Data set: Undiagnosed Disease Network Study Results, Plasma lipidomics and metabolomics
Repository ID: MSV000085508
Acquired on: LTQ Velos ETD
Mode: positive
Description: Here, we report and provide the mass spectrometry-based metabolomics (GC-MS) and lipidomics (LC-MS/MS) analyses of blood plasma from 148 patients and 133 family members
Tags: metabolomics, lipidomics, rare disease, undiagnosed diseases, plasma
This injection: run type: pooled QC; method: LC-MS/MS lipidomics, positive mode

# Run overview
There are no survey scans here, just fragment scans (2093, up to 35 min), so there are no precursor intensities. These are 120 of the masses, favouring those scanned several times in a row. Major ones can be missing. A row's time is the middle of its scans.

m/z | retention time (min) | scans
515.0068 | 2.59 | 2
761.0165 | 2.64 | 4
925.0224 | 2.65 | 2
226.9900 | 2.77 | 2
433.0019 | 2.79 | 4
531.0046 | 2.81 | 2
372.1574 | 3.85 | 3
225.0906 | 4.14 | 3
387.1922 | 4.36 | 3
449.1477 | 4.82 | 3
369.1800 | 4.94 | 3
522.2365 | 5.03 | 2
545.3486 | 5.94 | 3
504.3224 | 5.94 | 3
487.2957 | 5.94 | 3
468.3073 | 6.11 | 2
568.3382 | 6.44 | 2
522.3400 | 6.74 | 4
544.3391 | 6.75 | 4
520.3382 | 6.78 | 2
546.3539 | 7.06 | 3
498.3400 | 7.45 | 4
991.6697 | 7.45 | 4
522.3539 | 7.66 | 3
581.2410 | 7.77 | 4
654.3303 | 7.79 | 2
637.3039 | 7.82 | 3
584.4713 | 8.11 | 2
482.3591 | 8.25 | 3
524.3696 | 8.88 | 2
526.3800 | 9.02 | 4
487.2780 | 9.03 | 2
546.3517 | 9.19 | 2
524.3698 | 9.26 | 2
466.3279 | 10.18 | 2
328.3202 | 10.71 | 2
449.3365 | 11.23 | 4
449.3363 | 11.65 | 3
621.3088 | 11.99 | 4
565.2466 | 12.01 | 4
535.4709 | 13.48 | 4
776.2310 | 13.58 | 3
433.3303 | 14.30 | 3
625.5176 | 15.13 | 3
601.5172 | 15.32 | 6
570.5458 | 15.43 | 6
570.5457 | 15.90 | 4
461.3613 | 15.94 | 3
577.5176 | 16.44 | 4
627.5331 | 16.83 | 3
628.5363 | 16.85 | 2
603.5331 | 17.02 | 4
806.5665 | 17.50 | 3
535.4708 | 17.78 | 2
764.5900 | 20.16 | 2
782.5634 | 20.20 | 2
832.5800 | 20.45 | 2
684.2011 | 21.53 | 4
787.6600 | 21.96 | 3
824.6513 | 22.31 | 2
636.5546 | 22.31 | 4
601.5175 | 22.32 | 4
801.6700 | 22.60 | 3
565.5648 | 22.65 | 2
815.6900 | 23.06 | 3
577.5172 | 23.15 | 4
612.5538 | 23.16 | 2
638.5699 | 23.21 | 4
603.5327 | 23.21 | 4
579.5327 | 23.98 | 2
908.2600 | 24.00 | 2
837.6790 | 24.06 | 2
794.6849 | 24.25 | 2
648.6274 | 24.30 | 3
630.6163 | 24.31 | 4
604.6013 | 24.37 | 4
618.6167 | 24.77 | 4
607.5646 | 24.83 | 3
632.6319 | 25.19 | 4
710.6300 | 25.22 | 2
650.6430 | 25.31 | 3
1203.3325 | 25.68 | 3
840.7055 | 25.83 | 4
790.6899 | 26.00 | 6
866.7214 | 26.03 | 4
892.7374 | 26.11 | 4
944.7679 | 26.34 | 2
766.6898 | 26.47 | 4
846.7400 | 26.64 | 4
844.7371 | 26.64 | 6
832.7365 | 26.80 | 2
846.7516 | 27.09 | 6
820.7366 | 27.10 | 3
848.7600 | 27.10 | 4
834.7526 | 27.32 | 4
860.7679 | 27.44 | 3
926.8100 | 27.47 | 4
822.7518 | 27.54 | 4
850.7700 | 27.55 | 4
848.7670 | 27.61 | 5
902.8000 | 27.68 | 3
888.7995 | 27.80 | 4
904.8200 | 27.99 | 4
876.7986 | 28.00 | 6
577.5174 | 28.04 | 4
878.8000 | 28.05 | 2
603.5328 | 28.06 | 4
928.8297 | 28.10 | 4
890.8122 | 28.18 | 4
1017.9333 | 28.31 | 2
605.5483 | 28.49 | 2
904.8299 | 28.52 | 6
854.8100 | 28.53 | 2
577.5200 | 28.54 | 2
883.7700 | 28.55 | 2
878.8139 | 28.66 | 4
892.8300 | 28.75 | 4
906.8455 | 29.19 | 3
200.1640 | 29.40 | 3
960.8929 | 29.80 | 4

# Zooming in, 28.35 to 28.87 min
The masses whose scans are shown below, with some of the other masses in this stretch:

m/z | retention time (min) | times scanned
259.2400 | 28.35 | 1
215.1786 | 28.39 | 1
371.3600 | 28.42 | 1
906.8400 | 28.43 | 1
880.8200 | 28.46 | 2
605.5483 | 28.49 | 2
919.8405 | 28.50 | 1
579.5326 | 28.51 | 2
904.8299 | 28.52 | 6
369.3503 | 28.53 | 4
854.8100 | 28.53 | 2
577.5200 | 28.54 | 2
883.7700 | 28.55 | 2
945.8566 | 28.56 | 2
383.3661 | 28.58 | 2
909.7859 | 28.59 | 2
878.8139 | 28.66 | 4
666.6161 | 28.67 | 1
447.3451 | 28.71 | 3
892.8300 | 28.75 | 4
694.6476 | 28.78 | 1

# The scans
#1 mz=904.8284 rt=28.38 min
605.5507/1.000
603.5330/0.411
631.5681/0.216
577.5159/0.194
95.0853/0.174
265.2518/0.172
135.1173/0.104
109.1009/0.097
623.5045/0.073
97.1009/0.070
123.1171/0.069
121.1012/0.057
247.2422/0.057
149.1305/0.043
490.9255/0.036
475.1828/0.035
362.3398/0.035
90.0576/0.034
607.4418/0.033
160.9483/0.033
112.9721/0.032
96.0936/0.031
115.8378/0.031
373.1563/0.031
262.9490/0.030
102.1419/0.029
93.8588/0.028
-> Lipid: TG 54:2 (C57H106O6, [M+NH4]+).
Annotated peaks:
  95.0853 = C7H11+
  97.1009 = C7H13+
  109.1009 = C8H13+
  121.1012 = C9H13+
  123.1171 = C9H15+
  135.1173 = C10H15+
  247.2422 = C18H31+
  265.2518 = C18H33O+
  603.5330 = C39H71O4+
  605.5507 = C39H73O4+

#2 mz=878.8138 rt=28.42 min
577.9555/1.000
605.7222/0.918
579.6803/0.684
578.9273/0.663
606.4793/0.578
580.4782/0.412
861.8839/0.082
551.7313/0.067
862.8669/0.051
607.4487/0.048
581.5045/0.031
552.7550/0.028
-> Tentative composition C55H108NO6+. A better scan would help confirm this. Some main peaks are unassigned, so the spectrum may be mixed.

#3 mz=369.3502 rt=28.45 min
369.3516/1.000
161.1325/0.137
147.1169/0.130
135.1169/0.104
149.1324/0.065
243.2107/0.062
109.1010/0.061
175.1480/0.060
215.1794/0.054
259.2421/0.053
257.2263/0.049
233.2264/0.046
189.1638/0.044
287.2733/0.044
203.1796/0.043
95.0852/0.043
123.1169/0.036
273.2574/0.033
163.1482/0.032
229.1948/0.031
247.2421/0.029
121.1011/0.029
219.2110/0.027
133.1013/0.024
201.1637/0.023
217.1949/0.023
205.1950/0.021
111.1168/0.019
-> Composition C27H45+; not identified further. Class: Steroids and steroid derivatives.
Annotated peaks:
  95.0852 = C7H11+
  109.1010 = C8H13+
  111.1168 = C8H15+
  121.1011 = C9H13+
  123.1169 = C9H15+
  133.1013 = C10H13+
  135.1169 = C10H15+
  147.1169 = C11H15+
  149.1324 = C11H17+
  161.1325 = C12H17+
  163.1482 = C12H19+
  175.1480 = C13H19+
  189.1638 = C14H21+
  201.1637 = C15H21+
  203.1796 = C15H23+
  205.1950 = C15H25+
  215.1794 = C16H23+
  217.1949 = C16H25+
  219.2110 = C16H27+
  229.1948 = C17H25+
  233.2264 = C17H29+
  243.2107 = C18H27+
  247.2421 = C18H31+
  257.2263 = C19H29+
  259.2421 = C19H31+
  273.2574 = C20H33+ (C7H12 lost)
  287.2733 = C21H35+ (C6H10 lost)
  369.3516 = precursor

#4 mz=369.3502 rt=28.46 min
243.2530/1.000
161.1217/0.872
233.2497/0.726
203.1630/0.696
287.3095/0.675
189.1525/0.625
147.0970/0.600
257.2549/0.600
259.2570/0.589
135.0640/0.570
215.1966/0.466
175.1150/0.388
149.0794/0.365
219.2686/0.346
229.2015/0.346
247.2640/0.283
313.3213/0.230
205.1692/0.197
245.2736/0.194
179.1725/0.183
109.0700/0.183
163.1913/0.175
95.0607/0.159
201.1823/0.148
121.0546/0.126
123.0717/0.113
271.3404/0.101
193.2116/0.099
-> Composition C27H45+; not identified further. A better scan would help confirm this. Some main peaks are unassigned, so the spectrum may be mixed.

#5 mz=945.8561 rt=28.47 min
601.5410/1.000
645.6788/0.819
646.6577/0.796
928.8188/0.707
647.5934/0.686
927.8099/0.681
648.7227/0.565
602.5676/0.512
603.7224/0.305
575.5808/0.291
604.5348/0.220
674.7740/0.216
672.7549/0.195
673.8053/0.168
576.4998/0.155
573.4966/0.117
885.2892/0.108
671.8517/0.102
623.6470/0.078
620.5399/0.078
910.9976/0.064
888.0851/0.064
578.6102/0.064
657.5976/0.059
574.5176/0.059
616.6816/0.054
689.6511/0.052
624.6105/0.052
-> Tentative composition C59H113N2O6+. Another ion of the same compound would help confirm this.

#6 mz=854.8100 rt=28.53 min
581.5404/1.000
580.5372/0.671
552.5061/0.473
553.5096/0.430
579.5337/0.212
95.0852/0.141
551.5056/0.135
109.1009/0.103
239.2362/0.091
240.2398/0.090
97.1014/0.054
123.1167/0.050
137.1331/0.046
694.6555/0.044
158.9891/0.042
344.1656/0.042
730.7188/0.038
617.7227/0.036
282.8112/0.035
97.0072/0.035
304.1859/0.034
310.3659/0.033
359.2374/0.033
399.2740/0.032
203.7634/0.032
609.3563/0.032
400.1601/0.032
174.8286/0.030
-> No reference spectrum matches. Formula: undetermined. Low-mass fragments fit 123.1167 C9H15+, 109.1009 C8H13+, 97.1014 C7H13+, 95.0852 C7H11+.

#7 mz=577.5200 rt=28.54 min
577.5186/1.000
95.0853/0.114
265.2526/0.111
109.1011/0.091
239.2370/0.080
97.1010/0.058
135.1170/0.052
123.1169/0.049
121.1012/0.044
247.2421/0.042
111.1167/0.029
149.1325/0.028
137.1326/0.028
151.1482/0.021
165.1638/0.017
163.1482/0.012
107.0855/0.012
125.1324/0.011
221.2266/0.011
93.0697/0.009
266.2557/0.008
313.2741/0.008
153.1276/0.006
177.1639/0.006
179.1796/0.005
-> Composition C37H69O4+; not identified further. Class: Glycerolipids.
Annotated peaks:
  93.0697 = C7H9+
  95.0853 = C7H11+
  97.1010 = C7H13+
  107.0855 = C8H11+
  109.1011 = C8H13+
  111.1167 = C8H15+
  121.1012 = C9H13+
  123.1169 = C9H15+
  125.1324 = C9H17+
  135.1170 = C10H15+
  137.1326 = C10H17+
  149.1325 = C11H17+
  151.1482 = C11H19+
  153.1276 = C10H17O+
  163.1482 = C12H19+
  165.1638 = C12H21+
  177.1639 = C13H21+
  179.1796 = C13H23+
  221.2266 = C16H29+
  239.2370 = C16H31O+
  247.2421 = C18H31+
  265.2526 = C18H33O+
  313.2741 = C19H37O3+
  577.5186 = precursor

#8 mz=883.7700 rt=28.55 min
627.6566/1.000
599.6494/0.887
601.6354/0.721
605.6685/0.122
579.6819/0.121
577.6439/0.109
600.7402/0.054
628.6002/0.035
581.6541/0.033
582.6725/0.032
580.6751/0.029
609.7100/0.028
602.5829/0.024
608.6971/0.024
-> Composition C55H104NaO6+; not identified further. A better scan would help confirm this.

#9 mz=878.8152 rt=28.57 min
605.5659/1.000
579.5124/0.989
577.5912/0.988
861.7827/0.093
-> Tentative composition C55H108NO6+. A better scan would help confirm this.

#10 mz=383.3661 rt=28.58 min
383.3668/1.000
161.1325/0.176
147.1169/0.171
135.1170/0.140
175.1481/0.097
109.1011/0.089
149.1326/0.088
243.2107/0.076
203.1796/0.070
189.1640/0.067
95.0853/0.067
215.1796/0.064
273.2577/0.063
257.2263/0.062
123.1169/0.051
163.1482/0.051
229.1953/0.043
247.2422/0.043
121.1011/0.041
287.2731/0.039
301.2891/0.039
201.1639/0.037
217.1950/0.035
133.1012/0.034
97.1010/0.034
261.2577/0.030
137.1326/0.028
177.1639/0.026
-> Composition C28H47+; not identified further. Class: Steroids and steroid derivatives.
Annotated peaks:
  95.0853 = C7H11+
  97.1010 = C7H13+
  109.1011 = C8H13+
  121.1011 = C9H13+
  123.1169 = C9H15+
  133.1012 = C10H13+
  135.1170 = C10H15+
  137.1326 = C10H17+
  147.1169 = C11H15+
  149.1326 = C11H17+
  161.1325 = C12H17+
  163.1482 = C12H19+
  175.1481 = C13H19+
  177.1639 = C13H21+
  189.1640 = C14H21+
  201.1639 = C15H21+
  203.1796 = C15H23+
  215.1796 = C16H23+
  217.1950 = C16H25+
  229.1953 = C17H25+
  243.2107 = C18H27+
  247.2422 = C18H31+
  257.2263 = C19H29+
  261.2577 = C19H33+
  273.2577 = C20H33+
  287.2731 = C21H35+ (C7H12 lost)
  301.2891 = C22H37+ (C6H10 lost)
  383.3668 = precursor

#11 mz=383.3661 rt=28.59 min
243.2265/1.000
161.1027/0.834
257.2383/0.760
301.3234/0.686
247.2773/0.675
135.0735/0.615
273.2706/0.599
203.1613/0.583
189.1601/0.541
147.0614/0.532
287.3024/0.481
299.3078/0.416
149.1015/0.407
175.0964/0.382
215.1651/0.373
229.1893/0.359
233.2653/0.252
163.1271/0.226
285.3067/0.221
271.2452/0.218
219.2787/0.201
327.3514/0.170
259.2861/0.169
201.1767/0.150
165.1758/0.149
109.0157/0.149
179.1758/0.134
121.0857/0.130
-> Composition C28H47+; not identified further. A better scan would help confirm this. Some main peaks are unassigned, so the spectrum may be mixed.

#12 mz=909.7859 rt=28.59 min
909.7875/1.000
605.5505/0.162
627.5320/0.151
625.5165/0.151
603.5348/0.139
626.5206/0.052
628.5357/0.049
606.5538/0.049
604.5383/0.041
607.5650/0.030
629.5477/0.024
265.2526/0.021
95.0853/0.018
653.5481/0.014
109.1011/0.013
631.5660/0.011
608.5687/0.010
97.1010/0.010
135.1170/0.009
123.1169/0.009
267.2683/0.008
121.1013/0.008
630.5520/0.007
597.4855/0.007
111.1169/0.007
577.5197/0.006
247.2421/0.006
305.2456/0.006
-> This mass peaks at the same time as that of scan 1, and together they fit one molecule, C57H106O6, as [M+NH4]+ there and [M+Na]+ here. That would make the ion C57H106NaO6+.
Annotated peaks:
  95.0853 = C7H11+
  97.1010 = C7H13+
  109.1011 = C8H13+
  111.1169 = C8H15+
  121.1013 = C9H13+
  123.1169 = C9H15+
  135.1170 = C10H15+
  265.2526 = C18H33O+
  267.2683 = C18H35O+
  597.4855 = C37H66NaO4+
  603.5348 = C39H71O4+
  605.5505 = C39H73O4+
  625.5165 = C39H70NaO4+
  627.5320 = C39H72NaO4+
  629.5477 = C39H74NaO4+
  631.5660 = C41H75O4+
  653.5481 = C41H74NaO4+
  909.7875 = precursor

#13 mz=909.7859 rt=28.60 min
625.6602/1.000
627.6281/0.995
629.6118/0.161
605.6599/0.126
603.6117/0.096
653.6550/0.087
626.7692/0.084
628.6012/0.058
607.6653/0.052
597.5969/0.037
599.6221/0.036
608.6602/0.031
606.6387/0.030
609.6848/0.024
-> This mass peaks at the same time as that of scan 1, and the two masses fit one molecule, C57H106O6, as [M+NH4]+ there and [M+Na]+ here. That would make the ion C57H106NaO6+.
Annotated peaks:
  605.6599 = C42H85O+
  627.6281 = C40H83O4+
  653.6550 = C44H86NaO+

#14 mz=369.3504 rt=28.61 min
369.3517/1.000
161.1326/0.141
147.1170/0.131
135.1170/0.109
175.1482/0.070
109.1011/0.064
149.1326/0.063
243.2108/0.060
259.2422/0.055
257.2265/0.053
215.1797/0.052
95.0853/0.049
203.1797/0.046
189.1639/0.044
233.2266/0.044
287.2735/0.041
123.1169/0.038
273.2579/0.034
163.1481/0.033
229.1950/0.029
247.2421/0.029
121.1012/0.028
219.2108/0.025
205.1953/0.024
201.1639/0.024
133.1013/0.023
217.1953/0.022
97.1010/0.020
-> Composition C27H45+; not identified further. Class: Steroids and steroid derivatives.
Annotated peaks:
  95.0853 = C7H11+
  97.1010 = C7H13+
  109.1011 = C8H13+
  121.1012 = C9H13+
  123.1169 = C9H15+
  133.1013 = C10H13+
  135.1170 = C10H15+
  147.1170 = C11H15+
  149.1326 = C11H17+
  161.1326 = C12H17+
  163.1481 = C12H19+
  175.1482 = C13H19+
  189.1639 = C14H21+
  201.1639 = C15H21+
  203.1797 = C15H23+
  205.1953 = C15H25+
  215.1797 = C16H23+
  217.1953 = C16H25+
  219.2108 = C16H27+
  229.1950 = C17H25+
  233.2266 = C17H29+
  243.2108 = C18H27+
  247.2421 = C18H31+
  257.2265 = C19H29+
  259.2422 = C19H31+
  273.2579 = C20H33+ (C7H12 lost)
  287.2735 = C21H35+ (C6H10 lost)
  369.3517 = precursor

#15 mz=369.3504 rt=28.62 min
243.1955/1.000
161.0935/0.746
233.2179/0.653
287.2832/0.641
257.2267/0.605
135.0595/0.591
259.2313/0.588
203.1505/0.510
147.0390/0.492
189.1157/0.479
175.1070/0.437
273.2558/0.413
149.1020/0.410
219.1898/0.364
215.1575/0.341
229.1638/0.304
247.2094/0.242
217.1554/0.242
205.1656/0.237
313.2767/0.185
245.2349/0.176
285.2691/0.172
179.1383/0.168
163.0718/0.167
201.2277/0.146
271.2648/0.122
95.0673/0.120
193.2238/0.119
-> Composition C27H45+; not identified further. A better scan would help confirm this. Some main peaks are unassigned, so the spectrum may be mixed.

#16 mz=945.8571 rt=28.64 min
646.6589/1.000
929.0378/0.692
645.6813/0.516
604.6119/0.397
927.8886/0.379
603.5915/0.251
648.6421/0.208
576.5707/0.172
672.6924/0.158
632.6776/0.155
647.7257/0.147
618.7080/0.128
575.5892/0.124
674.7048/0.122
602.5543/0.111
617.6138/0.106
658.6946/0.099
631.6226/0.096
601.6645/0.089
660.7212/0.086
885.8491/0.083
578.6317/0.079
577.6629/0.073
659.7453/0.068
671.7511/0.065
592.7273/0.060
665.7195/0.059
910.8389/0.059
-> Tentative composition C59H113N2O6+. Another ion of the same compound would help confirm this.

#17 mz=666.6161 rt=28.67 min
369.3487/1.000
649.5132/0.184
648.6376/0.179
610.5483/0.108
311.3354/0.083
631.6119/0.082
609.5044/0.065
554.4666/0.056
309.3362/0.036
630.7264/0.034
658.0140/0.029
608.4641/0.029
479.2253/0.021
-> Tentative composition C45H80NO2+.

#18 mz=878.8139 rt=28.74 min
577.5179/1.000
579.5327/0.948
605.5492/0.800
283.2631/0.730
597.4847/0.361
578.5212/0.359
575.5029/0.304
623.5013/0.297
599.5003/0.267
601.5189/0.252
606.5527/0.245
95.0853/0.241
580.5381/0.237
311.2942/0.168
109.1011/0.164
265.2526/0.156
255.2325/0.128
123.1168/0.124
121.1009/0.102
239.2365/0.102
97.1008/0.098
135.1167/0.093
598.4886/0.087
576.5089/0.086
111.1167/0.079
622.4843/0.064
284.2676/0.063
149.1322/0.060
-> [M+NH4]+ of TG 52:1, C55H104O6 (rule-based lipid annotation).
Annotated peaks:
  95.0853 = C7H11+
  97.1008 = C7H13+
  109.1011 = C8H13+
  111.1167 = C8H15+
  121.1009 = C9H13+
  123.1168 = C9H15+
  135.1167 = C10H15+
  149.1322 = C11H17+
  239.2365 = C16H31O+
  255.2325 = C16H31O2+
  265.2526 = C18H33O+
  283.2631 = C18H35O2+
  311.2942 = C20H39O2+
  577.5179 = C37H69O4+
  579.5327 = C37H71O4+
  605.5492 = C39H73O4+

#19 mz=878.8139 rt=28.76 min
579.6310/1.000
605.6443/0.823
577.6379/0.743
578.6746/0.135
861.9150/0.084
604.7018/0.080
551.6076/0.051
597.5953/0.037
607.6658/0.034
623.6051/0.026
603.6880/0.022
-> Composition C55H108NO6+; not identified further. A better scan would help confirm this.

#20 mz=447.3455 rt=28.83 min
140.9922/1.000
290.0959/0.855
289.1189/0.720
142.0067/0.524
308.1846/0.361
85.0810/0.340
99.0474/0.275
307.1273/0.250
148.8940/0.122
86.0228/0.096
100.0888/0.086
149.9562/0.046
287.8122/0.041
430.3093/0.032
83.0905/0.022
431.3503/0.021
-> Tentative composition C28H47O4+. A better scan would help confirm this. Some main peaks are unassigned, so the spectrum may be mixed.

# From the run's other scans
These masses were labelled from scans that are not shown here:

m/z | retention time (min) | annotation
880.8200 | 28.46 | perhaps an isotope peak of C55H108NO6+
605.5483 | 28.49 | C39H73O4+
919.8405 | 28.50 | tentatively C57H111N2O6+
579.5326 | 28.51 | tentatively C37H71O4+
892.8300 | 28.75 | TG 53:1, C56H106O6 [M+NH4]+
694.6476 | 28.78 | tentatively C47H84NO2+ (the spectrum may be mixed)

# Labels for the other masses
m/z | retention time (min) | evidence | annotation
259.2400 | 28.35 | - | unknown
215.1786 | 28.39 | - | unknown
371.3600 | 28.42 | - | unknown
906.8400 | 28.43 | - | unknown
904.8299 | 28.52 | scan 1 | TG 54:2, C57H106O6 [M+NH4]+
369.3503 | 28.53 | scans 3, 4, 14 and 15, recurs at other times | C27H45+ (perhaps background, or a peak's tail)
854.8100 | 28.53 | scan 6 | unknown
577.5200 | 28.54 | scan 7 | C37H69O4+
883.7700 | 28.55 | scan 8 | probably C55H104NaO6+
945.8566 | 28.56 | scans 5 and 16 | tentatively C59H113N2O6+
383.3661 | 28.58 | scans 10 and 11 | C28H47+
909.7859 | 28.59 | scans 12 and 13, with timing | probably [M+Na]+ of the molecule that gives 904.8299 (TG 54:2)
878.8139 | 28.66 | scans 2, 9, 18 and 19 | TG 52:1, C55H104O6 [M+NH4]+
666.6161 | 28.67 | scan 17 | tentatively C45H80NO2+
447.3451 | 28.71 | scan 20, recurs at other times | tentatively C28H47O4+ (the spectrum may be mixed) (perhaps background, or a peak's tail)

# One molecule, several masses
- At 28.52 min, 2 masses probably come from one molecule, TG 54:2 (C57H106O6): 904.8299 [M+NH4]+ and 909.7859 [M+Na]+.